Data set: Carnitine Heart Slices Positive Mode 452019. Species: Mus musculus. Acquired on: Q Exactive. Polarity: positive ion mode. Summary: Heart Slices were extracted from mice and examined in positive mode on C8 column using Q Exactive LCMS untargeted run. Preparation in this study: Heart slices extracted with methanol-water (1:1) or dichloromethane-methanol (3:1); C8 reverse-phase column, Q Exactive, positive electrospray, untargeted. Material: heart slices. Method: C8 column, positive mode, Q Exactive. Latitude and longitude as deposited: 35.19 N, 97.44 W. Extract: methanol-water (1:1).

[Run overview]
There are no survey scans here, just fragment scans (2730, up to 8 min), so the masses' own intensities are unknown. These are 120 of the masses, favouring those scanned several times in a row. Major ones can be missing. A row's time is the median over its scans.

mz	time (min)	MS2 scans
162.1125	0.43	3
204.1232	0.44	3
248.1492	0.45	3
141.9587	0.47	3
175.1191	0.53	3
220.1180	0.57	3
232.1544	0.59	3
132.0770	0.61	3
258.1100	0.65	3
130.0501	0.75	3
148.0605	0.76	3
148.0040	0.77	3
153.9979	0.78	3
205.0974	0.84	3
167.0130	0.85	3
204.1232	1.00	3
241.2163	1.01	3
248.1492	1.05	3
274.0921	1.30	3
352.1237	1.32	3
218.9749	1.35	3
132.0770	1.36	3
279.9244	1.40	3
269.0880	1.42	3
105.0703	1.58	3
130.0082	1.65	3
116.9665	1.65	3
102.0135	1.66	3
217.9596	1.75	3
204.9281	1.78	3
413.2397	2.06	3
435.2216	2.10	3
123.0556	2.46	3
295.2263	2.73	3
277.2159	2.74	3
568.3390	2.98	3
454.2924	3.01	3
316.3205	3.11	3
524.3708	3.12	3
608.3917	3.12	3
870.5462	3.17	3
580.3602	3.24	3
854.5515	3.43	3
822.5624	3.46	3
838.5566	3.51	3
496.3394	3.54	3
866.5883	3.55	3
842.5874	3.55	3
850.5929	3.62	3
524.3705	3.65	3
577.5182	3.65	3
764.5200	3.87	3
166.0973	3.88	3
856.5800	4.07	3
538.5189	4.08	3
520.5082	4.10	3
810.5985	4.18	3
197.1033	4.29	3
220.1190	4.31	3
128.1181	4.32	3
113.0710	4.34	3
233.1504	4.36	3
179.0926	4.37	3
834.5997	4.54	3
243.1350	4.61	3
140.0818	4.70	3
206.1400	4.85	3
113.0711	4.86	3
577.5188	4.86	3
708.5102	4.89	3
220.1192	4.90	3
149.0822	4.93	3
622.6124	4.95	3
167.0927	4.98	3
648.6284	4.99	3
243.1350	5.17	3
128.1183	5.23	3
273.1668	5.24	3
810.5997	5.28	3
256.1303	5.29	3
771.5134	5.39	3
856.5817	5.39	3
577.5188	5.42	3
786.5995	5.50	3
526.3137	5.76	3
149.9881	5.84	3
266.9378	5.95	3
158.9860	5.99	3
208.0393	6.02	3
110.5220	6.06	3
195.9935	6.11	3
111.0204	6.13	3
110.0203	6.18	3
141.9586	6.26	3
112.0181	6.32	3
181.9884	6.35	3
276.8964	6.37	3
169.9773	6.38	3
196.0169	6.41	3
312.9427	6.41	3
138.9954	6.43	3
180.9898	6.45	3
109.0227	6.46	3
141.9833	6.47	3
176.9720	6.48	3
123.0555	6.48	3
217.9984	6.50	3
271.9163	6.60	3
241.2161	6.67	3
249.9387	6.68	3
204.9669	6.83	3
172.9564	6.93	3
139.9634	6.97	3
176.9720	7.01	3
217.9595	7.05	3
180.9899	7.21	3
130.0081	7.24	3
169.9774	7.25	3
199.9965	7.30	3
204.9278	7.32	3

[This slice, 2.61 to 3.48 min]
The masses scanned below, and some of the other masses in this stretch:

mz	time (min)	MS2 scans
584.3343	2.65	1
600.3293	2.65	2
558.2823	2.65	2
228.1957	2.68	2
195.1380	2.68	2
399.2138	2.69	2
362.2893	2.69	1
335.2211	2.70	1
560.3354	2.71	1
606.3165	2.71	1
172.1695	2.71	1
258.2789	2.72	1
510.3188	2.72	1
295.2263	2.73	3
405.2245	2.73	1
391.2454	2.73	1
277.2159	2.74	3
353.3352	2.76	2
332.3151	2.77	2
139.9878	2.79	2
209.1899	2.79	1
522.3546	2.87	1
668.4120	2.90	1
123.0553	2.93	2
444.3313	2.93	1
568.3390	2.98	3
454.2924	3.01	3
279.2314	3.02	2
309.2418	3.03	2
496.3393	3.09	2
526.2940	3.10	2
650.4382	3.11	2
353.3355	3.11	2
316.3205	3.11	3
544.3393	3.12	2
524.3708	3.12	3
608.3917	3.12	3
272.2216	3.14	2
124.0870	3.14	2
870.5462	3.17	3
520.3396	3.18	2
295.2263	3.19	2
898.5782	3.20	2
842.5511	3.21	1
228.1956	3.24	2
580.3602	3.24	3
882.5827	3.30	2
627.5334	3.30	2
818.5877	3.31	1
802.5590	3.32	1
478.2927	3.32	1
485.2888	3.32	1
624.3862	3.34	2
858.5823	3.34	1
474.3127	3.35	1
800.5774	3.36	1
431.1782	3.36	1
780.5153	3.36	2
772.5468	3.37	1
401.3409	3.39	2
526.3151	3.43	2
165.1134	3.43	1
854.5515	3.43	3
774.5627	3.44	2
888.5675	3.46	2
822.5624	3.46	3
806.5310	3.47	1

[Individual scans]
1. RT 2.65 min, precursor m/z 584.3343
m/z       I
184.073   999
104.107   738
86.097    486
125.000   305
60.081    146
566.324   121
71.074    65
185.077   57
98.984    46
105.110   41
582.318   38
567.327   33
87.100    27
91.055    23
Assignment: A weak lead: LPC 22:6;O, C30H50NO8P, [M+H]+.
Peaks: 60.081 C3H10N+; 86.097 C5H12N+; 98.984 H4O4P+; 104.107 C5H14NO+; 125.000 C2H6O4P+; 184.073 C5H15NO4P+; 566.324 C30H49NO7P+

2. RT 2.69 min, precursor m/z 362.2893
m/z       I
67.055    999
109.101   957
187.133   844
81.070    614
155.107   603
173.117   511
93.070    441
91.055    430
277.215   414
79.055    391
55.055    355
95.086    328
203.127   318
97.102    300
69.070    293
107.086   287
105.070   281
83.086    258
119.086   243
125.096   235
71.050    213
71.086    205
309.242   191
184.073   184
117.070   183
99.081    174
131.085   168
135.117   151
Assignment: Likely formula C19H36O5 ([M+NH4]+, ion C19H40NO5+). Likely class: Fatty Acyls.
Peaks: 55.055 C4H7+; 67.055 C5H7+; 69.070 C5H9+; 71.050 C4H7O+; 71.086 C5H11+; 79.055 C6H7+; 81.070 C6H9+; 83.086 C6H11+; 91.055 C7H7+; 93.070 C7H9+; 95.086 C7H11+; 97.102 C7H13+; 99.081 C6H11O+; 105.070 C8H9+; 107.086 C8H11+; 109.101 C8H13+; 117.070 C9H9+; 119.086 C9H11+; 125.096 C8H13O+; 131.085 C10H11+; 135.117 C10H15+; 155.107 C9H15O2+; 173.117 C9H17O3+; 187.133 C10H19O3+; 309.242 C19H33O3+

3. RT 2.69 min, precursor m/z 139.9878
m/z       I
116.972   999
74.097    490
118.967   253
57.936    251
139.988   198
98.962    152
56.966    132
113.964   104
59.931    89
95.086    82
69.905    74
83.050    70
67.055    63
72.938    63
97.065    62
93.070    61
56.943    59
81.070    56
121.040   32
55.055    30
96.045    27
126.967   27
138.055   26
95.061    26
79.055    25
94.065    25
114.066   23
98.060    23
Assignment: Likely inorganic or metal-containing ion.

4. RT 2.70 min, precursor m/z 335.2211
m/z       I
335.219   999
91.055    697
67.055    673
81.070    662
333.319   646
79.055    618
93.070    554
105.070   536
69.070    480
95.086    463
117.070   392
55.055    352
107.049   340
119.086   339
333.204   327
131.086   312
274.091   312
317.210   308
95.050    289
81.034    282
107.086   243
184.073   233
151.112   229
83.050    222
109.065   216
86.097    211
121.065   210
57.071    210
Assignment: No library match. No confident formula. Low-mass fragments fit 131.086 C10H11+, 119.086 C9H11+, 117.070 C9H9+, 107.086 C8H11+, 107.049 C7H7O+, 105.070 C8H9+, 95.086 C7H11+, 95.050 C6H7O+, 93.070 C7H9+, 91.055 C7H7+, 86.097 C5H12N+, 83.050 C5H7O+, 81.070 C6H9+, 81.034 C5H5O+, 79.055 C6H7+, 69.070 C5H9+, 67.055 C5H7+, 57.071 C4H9+, 55.055 C4H7+.

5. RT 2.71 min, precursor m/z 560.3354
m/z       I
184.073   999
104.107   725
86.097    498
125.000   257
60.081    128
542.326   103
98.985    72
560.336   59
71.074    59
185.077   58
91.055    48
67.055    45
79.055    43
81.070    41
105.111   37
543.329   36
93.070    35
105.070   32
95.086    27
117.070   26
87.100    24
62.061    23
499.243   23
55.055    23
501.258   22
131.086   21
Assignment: Likely formula C28H50NO8P ([M+H]+, ion C28H51NO8P+). Likely class: Glycerophospholipids.
Peaks: 60.081 C3H10N+; 67.055 C5H7+; 79.055 C6H7+; 81.070 C6H9+; 86.097 C5H12N+; 91.055 C7H7+; 98.985 H4O4P+; 104.107 C5H14NO+; 125.000 C2H6O4P+; 184.073 C5H15NO4P+; 542.326 C28H49NO7P+; 560.336 precursor

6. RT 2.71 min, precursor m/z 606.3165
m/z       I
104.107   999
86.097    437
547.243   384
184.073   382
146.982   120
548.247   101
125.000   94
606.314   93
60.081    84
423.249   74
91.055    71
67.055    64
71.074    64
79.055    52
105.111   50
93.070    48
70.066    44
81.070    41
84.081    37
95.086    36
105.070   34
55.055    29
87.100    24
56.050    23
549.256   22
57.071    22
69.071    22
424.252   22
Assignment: Elutes with scan 1, and the two masses fit one molecule, C30H50NO8P, as [M+H]+ there and [M+Na]+ here. A weak lead: PC 22:5, C30H50NO8P, [M+Na]+.
Peaks: 60.081 C3H10N+; 67.055 C5H7+; 70.066 C4H8N+; 79.055 C6H7+; 81.070 C6H9+; 86.097 C5H12N+; 91.055 C7H7+; 93.070 C7H9+; 104.107 C5H14NO+; 146.982 C2H5NaO4P+; 423.249 C18H41NaO7P+; 547.243 C27H41NaO8P+; 606.314 precursor

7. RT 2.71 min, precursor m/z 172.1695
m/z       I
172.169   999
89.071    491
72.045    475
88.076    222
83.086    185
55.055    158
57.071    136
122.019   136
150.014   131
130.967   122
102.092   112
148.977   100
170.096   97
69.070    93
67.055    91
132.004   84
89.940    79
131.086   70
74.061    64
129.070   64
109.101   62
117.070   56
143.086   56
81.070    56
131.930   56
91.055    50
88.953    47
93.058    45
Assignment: Likely formula C10H21NO ([M+H]+, ion C10H22NO+).
Candidates for C10H21NO [M+H]+, with the chance of each: 0.13 Decanamide, CCCCCCCCCC(N)=O; 0.87 other
Peaks: 55.055 C4H7+; 57.071 C4H9+; 67.055 C5H7+; 69.070 C5H9+; 72.045 C3H6NO+; 74.061 C3H8NO+; 81.070 C6H9+; 83.086 C6H11+; 88.076 C4H10NO+; 102.092 C5H12NO+; 109.101 C8H13+; 172.169 precursor

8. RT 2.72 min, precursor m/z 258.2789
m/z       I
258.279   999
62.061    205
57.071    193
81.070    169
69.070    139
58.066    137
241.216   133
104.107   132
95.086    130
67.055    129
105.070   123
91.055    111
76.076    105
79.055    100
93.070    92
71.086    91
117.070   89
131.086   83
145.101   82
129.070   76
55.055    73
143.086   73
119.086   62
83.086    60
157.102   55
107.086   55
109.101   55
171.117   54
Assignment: Tentative composition C16H36NO+.
Peaks: 55.055 C4H7+; 57.071 C4H9+; 67.055 C5H7+; 69.070 C5H9+; 71.086 C5H11+; 81.070 C6H9+; 83.086 C6H11+; 95.086 C7H11+; 109.101 C8H13+; 258.279 precursor

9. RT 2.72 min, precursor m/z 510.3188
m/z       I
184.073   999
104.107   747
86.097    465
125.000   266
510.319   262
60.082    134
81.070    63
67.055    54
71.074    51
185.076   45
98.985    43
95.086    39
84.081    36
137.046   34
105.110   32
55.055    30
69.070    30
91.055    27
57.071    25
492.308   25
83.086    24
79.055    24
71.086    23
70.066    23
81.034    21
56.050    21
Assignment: A weak lead: LPC 16:1;O, C24H48NO8P, [M+H]+.
Peaks: 60.082 C3H10N+; 67.055 C5H7+; 81.070 C6H9+; 86.097 C5H12N+; 98.985 H4O4P+; 104.107 C5H14NO+; 125.000 C2H6O4P+; 184.073 C5H15NO4P+; 510.319 precursor

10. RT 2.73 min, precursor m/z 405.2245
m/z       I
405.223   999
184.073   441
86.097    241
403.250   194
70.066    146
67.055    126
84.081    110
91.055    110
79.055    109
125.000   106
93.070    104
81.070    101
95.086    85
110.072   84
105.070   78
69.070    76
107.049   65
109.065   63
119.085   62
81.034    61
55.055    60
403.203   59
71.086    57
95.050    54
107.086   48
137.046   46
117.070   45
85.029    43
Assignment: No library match. No confident formula. Low-mass fragments fit 119.085 C9H11+, 117.070 C9H9+, 110.072 C5H8N3+, 107.086 C8H11+, 107.049 C7H7O+, 105.070 C8H9+, 95.086 C7H11+, 95.050 C6H7O+, 93.070 C7H9+, 91.055 C7H7+, 86.097 C5H12N+, 85.029 C4H5O2+, 84.081 C5H10N+, 81.070 C6H9+, 81.034 C5H5O+, 79.055 C6H7+, 71.086 C5H11+, 70.066 C4H8N+, 69.070 C5H9+, 67.055 C5H7+, 55.055 C4H7+.

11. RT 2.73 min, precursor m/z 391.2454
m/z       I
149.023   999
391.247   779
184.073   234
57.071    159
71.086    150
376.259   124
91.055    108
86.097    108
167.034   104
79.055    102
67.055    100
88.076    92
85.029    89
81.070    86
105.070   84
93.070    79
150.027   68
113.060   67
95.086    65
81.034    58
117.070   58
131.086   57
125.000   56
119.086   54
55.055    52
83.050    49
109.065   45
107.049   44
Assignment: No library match. No confident formula. Low-mass fragments fit 131.086 C10H11+, 119.086 C9H11+, 117.070 C9H9+, 113.060 C6H9O2+, 105.070 C8H9+, 95.086 C7H11+, 93.070 C7H9+, 91.055 C7H7+, 88.076 C4H10NO+, 86.097 C5H12N+, 85.029 C4H5O2+, 81.070 C6H9+, 81.034 C5H5O+, 79.055 C6H7+, 71.086 C5H11+, 67.055 C5H7+, 57.071 C4H9+, 55.055 C4H7+.

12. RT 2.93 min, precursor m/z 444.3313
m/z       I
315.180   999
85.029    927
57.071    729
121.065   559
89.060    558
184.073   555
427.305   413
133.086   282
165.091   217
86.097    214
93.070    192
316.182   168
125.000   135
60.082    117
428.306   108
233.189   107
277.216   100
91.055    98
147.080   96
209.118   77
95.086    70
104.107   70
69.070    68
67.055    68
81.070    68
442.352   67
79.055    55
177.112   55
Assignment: Lipid: CAR 17:1;O2 (C24H45NO6, [M+H]+).
Peaks: 57.071 C4H9+; 60.082 C3H10N+; 67.055 C5H7+; 69.070 C5H9+; 79.055 C6H7+; 81.070 C6H9+; 85.029 C4H5O2+; 86.097 C5H12N+; 91.055 C7H7+; 93.070 C7H9+; 95.086 C7H11+; 104.107 C5H14NO+; 121.065 C8H9O+; 147.080 C10H11O+; 165.091 C10H13O2+; 209.118 C12H17O3+; 427.305 C24H43O6+

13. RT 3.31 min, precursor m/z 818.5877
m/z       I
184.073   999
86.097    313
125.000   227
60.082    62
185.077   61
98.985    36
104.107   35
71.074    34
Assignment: A weak lead: PC 36:2;O2, C44H84NO10P, [M+H]+.
Peaks: 60.082 C3H10N+; 86.097 C5H12N+; 125.000 C2H6O4P+; 184.073 C5H15NO4P+

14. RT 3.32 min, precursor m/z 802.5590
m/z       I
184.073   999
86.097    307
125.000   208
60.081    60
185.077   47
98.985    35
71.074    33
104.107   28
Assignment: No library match. No confident formula. Low-mass fragments fit 86.097 C5H12N+, 60.081 C3H10N+.

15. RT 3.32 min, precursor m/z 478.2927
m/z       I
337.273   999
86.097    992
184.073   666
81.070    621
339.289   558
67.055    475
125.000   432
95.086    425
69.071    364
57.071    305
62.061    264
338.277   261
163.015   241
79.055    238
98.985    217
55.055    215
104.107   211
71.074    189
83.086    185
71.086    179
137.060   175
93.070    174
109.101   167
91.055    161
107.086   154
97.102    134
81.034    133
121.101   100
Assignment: Tentative composition C23H45NO7P+. Likely class: Glycerophospholipids.
Peaks: 55.055 C4H7+; 57.071 C4H9+; 62.061 C2H8NO+; 67.055 C5H7+; 69.071 C5H9+; 71.086 C5H11+; 79.055 C6H7+; 81.034 C5H5O+; 81.070 C6H9+; 83.086 C6H11+; 86.097 C5H12N+; 91.055 C7H7+; 93.070 C7H9+; 95.086 C7H11+; 97.102 C7H13+; 98.985 H4O4P+; 104.107 C5H14NO+; 107.086 C8H11+; 109.101 C8H13+; 121.101 C9H13+; 125.000 C2H6O4P+; 137.060 C8H9O2+; 163.015 C5H8O4P+; 184.073 C5H15NO4P+; 337.273 C21H37O3+

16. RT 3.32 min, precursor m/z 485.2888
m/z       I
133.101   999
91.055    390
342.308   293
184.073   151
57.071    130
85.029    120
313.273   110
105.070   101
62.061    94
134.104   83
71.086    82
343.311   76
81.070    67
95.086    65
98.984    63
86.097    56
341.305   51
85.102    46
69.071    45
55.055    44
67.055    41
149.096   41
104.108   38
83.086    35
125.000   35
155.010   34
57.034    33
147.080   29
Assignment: Tentatively CCCc1ccc(C2OC(C(O)CO)C3OC(c4ccc(CCC)cc4)OC(CCC)C3O2)cc1 (C29H40O6, [M+H]+).
Candidates for C29H40O6 [M+H]+, with the chance of each: 0.58 CCCc1ccc(C2OC(C(O)CO)C3OC(c4ccc(CCC)cc4)OC(CCC)C3O2)cc1; 0.42 other
Peaks: 55.055 C4H7+; 57.071 C4H9+; 67.055 C5H7+; 69.071 C5H9+; 71.086 C5H11+; 81.070 C6H9+; 85.029 C4H5O2+; 85.102 C6H13+; 91.055 C7H7+; 95.086 C7H11+; 105.070 C8H9+; 133.101 C10H13+; 149.096 C10H13O+

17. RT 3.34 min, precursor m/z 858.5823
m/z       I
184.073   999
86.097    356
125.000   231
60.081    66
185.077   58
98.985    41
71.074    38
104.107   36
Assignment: Tentative composition C46H85NO11P+. Likely class: Glycerophospholipids.
Peaks: 60.081 C3H10N+; 86.097 C5H12N+; 98.985 H4O4P+; 125.000 C2H6O4P+; 184.073 C5H15NO4P+

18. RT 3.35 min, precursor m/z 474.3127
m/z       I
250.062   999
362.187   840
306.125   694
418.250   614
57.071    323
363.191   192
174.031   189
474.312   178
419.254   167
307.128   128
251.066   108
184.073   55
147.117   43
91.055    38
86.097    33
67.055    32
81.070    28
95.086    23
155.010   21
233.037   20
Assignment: Tentative composition C28H45NO3P+. Likely class: Benzene and substituted derivatives.
Candidates for C28H44NO3P [M+H]+, with the chance of each: 0.18 CC(C)(C)c1ccc(OP(N)(=O)Oc2ccc(C(C)(C)C)cc2C(C)(C)C)c(C(C)(C)C)c1 (in silico); 0.82 other
Peaks: 57.071 C4H9+; 147.117 C11H15+; 174.031 C6H9NO3P+; 250.062 C12H13NO3P+; 306.125 C16H21NO3P+; 362.187 C20H29NO3P+; 418.250 C24H37NO3P+; 474.312 precursor

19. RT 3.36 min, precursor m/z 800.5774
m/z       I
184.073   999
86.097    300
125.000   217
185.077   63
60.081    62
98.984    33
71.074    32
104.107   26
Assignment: Appears at about the same time as scan 13, and together they fit one molecule, C44H84NO10P, as [M+H]+ there and [M+H-H2O]+ here. The ion is then C44H83NO9P+.
Peaks: 60.081 C3H10N+; 86.097 C5H12N+; 125.000 C2H6O4P+; 184.073 C5H15NO4P+

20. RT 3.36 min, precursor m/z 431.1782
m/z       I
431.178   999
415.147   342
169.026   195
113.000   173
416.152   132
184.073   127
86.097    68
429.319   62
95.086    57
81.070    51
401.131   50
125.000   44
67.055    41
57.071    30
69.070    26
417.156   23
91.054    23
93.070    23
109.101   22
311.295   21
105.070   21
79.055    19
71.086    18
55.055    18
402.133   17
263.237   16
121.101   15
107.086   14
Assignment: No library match. No confident formula. Low-mass fragments fit 109.101 C8H13+, 105.070 C8H9+, 95.086 C7H11+, 93.070 C7H9+, 91.054 C7H7+, 86.097 C5H12N+, 81.070 C6H9+, 79.055 C6H7+, 71.086 C5H11+, 69.070 C5H9+, 67.055 C5H7+, 57.071 C4H9+, 55.055 C4H7+.

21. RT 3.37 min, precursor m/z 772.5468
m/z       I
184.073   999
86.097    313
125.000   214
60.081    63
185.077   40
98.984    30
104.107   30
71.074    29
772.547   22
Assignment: Likely the lipid PC 34:3;O (C42H78NO9P, [M+H]+).
Peaks: 60.081 C3H10N+; 86.097 C5H12N+; 125.000 C2H6O4P+; 184.073 C5H15NO4P+; 772.547 precursor

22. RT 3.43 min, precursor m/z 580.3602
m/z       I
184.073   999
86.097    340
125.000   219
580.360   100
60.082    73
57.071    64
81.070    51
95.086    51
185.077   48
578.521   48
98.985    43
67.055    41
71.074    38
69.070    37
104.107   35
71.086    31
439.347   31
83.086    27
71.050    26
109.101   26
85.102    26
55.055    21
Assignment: Likely formula C28H54NO9P ([M+H]+, ion C28H55NO9P+). Likely class: Glycerophospholipids.
Peaks: 57.071 C4H9+; 60.082 C3H10N+; 67.055 C5H7+; 81.070 C6H9+; 86.097 C5H12N+; 95.086 C7H11+; 98.985 H4O4P+; 125.000 C2H6O4P+; 184.073 C5H15NO4P+; 580.360 precursor

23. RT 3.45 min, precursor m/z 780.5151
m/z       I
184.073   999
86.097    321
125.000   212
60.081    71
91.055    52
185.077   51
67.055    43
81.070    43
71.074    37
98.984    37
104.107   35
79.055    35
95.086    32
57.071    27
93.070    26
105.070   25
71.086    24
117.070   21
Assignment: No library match. No confident formula. Low-mass fragments fit 91.055 C7H7+, 86.097 C5H12N+, 60.081 C3H10N+.

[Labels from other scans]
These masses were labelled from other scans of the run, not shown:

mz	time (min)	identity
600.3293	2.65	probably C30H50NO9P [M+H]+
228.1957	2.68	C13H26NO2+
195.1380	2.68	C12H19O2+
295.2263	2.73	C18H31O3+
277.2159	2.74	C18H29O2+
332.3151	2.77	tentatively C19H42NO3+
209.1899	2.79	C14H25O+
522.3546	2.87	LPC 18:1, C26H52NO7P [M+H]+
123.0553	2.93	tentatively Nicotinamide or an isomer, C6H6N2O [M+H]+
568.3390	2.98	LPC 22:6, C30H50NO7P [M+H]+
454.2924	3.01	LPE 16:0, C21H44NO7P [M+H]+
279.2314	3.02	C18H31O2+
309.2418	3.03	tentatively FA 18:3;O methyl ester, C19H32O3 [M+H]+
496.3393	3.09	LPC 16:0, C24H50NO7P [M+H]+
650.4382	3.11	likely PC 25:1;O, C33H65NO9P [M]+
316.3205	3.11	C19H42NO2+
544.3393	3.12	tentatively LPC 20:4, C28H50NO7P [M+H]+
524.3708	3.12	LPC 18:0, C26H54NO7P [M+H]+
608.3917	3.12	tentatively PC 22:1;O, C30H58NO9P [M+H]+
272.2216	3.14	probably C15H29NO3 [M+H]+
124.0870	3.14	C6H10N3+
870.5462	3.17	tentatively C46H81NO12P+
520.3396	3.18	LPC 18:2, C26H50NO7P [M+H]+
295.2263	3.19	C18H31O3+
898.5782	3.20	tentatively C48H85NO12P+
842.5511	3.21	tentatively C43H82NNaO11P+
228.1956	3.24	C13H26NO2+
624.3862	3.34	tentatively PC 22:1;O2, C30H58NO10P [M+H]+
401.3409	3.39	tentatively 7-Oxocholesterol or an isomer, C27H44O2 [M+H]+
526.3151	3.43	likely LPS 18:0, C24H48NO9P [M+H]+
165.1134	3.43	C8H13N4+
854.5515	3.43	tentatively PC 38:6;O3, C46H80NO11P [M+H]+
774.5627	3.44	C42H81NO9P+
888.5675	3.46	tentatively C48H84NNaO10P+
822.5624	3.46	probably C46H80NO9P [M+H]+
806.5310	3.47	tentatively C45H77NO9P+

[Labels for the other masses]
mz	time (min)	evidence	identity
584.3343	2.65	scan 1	tentatively LPC 22:6;O, C30H50NO8P [M+H]+
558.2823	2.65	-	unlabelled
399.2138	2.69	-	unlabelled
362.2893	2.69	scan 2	probably C19H36O5 [M+NH4]+
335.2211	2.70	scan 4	unlabelled
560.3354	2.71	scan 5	probably C28H50NO8P [M+H]+
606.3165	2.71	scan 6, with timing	probably [M+Na]+ of the molecule that gives 584.3343 (tentatively LPC 22:6;O)
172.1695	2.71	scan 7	probably C10H21NO [M+H]+
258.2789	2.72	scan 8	tentatively C16H36NO+
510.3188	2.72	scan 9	tentatively LPC 16:1;O, C24H48NO8P [M+H]+
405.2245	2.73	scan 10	unlabelled
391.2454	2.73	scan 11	unlabelled
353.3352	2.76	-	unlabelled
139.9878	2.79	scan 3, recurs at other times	probably an inorganic or metal-containing ion (perhaps background, or a peak's tail)
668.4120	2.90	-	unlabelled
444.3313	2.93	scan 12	CAR 17:1;O2, C24H45NO6 [M+H]+, though it lies in a PEG-type series
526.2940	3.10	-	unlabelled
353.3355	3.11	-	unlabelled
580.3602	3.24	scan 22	probably C28H54NO9P [M+H]+
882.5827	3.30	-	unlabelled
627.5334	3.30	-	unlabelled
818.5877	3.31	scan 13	tentatively PC 36:2;O2, C44H84NO10P [M+H]+
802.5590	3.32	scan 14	unlabelled
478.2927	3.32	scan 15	tentatively C23H45NO7P+
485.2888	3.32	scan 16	tentatively CCCc1ccc(C2OC(C(O)CO)C3OC(c4ccc(CCC)cc4)OC(CCC)C3O2)cc1, C29H40O6 [M+H]+
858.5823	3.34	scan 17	tentatively C46H85NO11P+
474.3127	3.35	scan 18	tentatively C28H45NO3P+
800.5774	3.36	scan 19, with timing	probably [M+H-H2O]+ of the molecule that gives 818.5877 (tentatively PC 36:2;O2)
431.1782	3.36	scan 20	unlabelled
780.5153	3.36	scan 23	unlabelled
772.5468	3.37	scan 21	likely PC 34:3;O, C42H78NO9P [M+H]+

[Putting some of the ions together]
- At 2.65 min, 2 masses probably come from one molecule, tentatively LPC 22:6;O (C30H50NO8P): 584.3343 [M+H]+ and 606.3165 [M+Na]+.
- At 3.31 min, 2 masses probably come from one molecule, tentatively PC 36:2;O2 (C44H84NO10P): 818.5877 [M+H]+ and 800.5774 [M+H-H2O]+.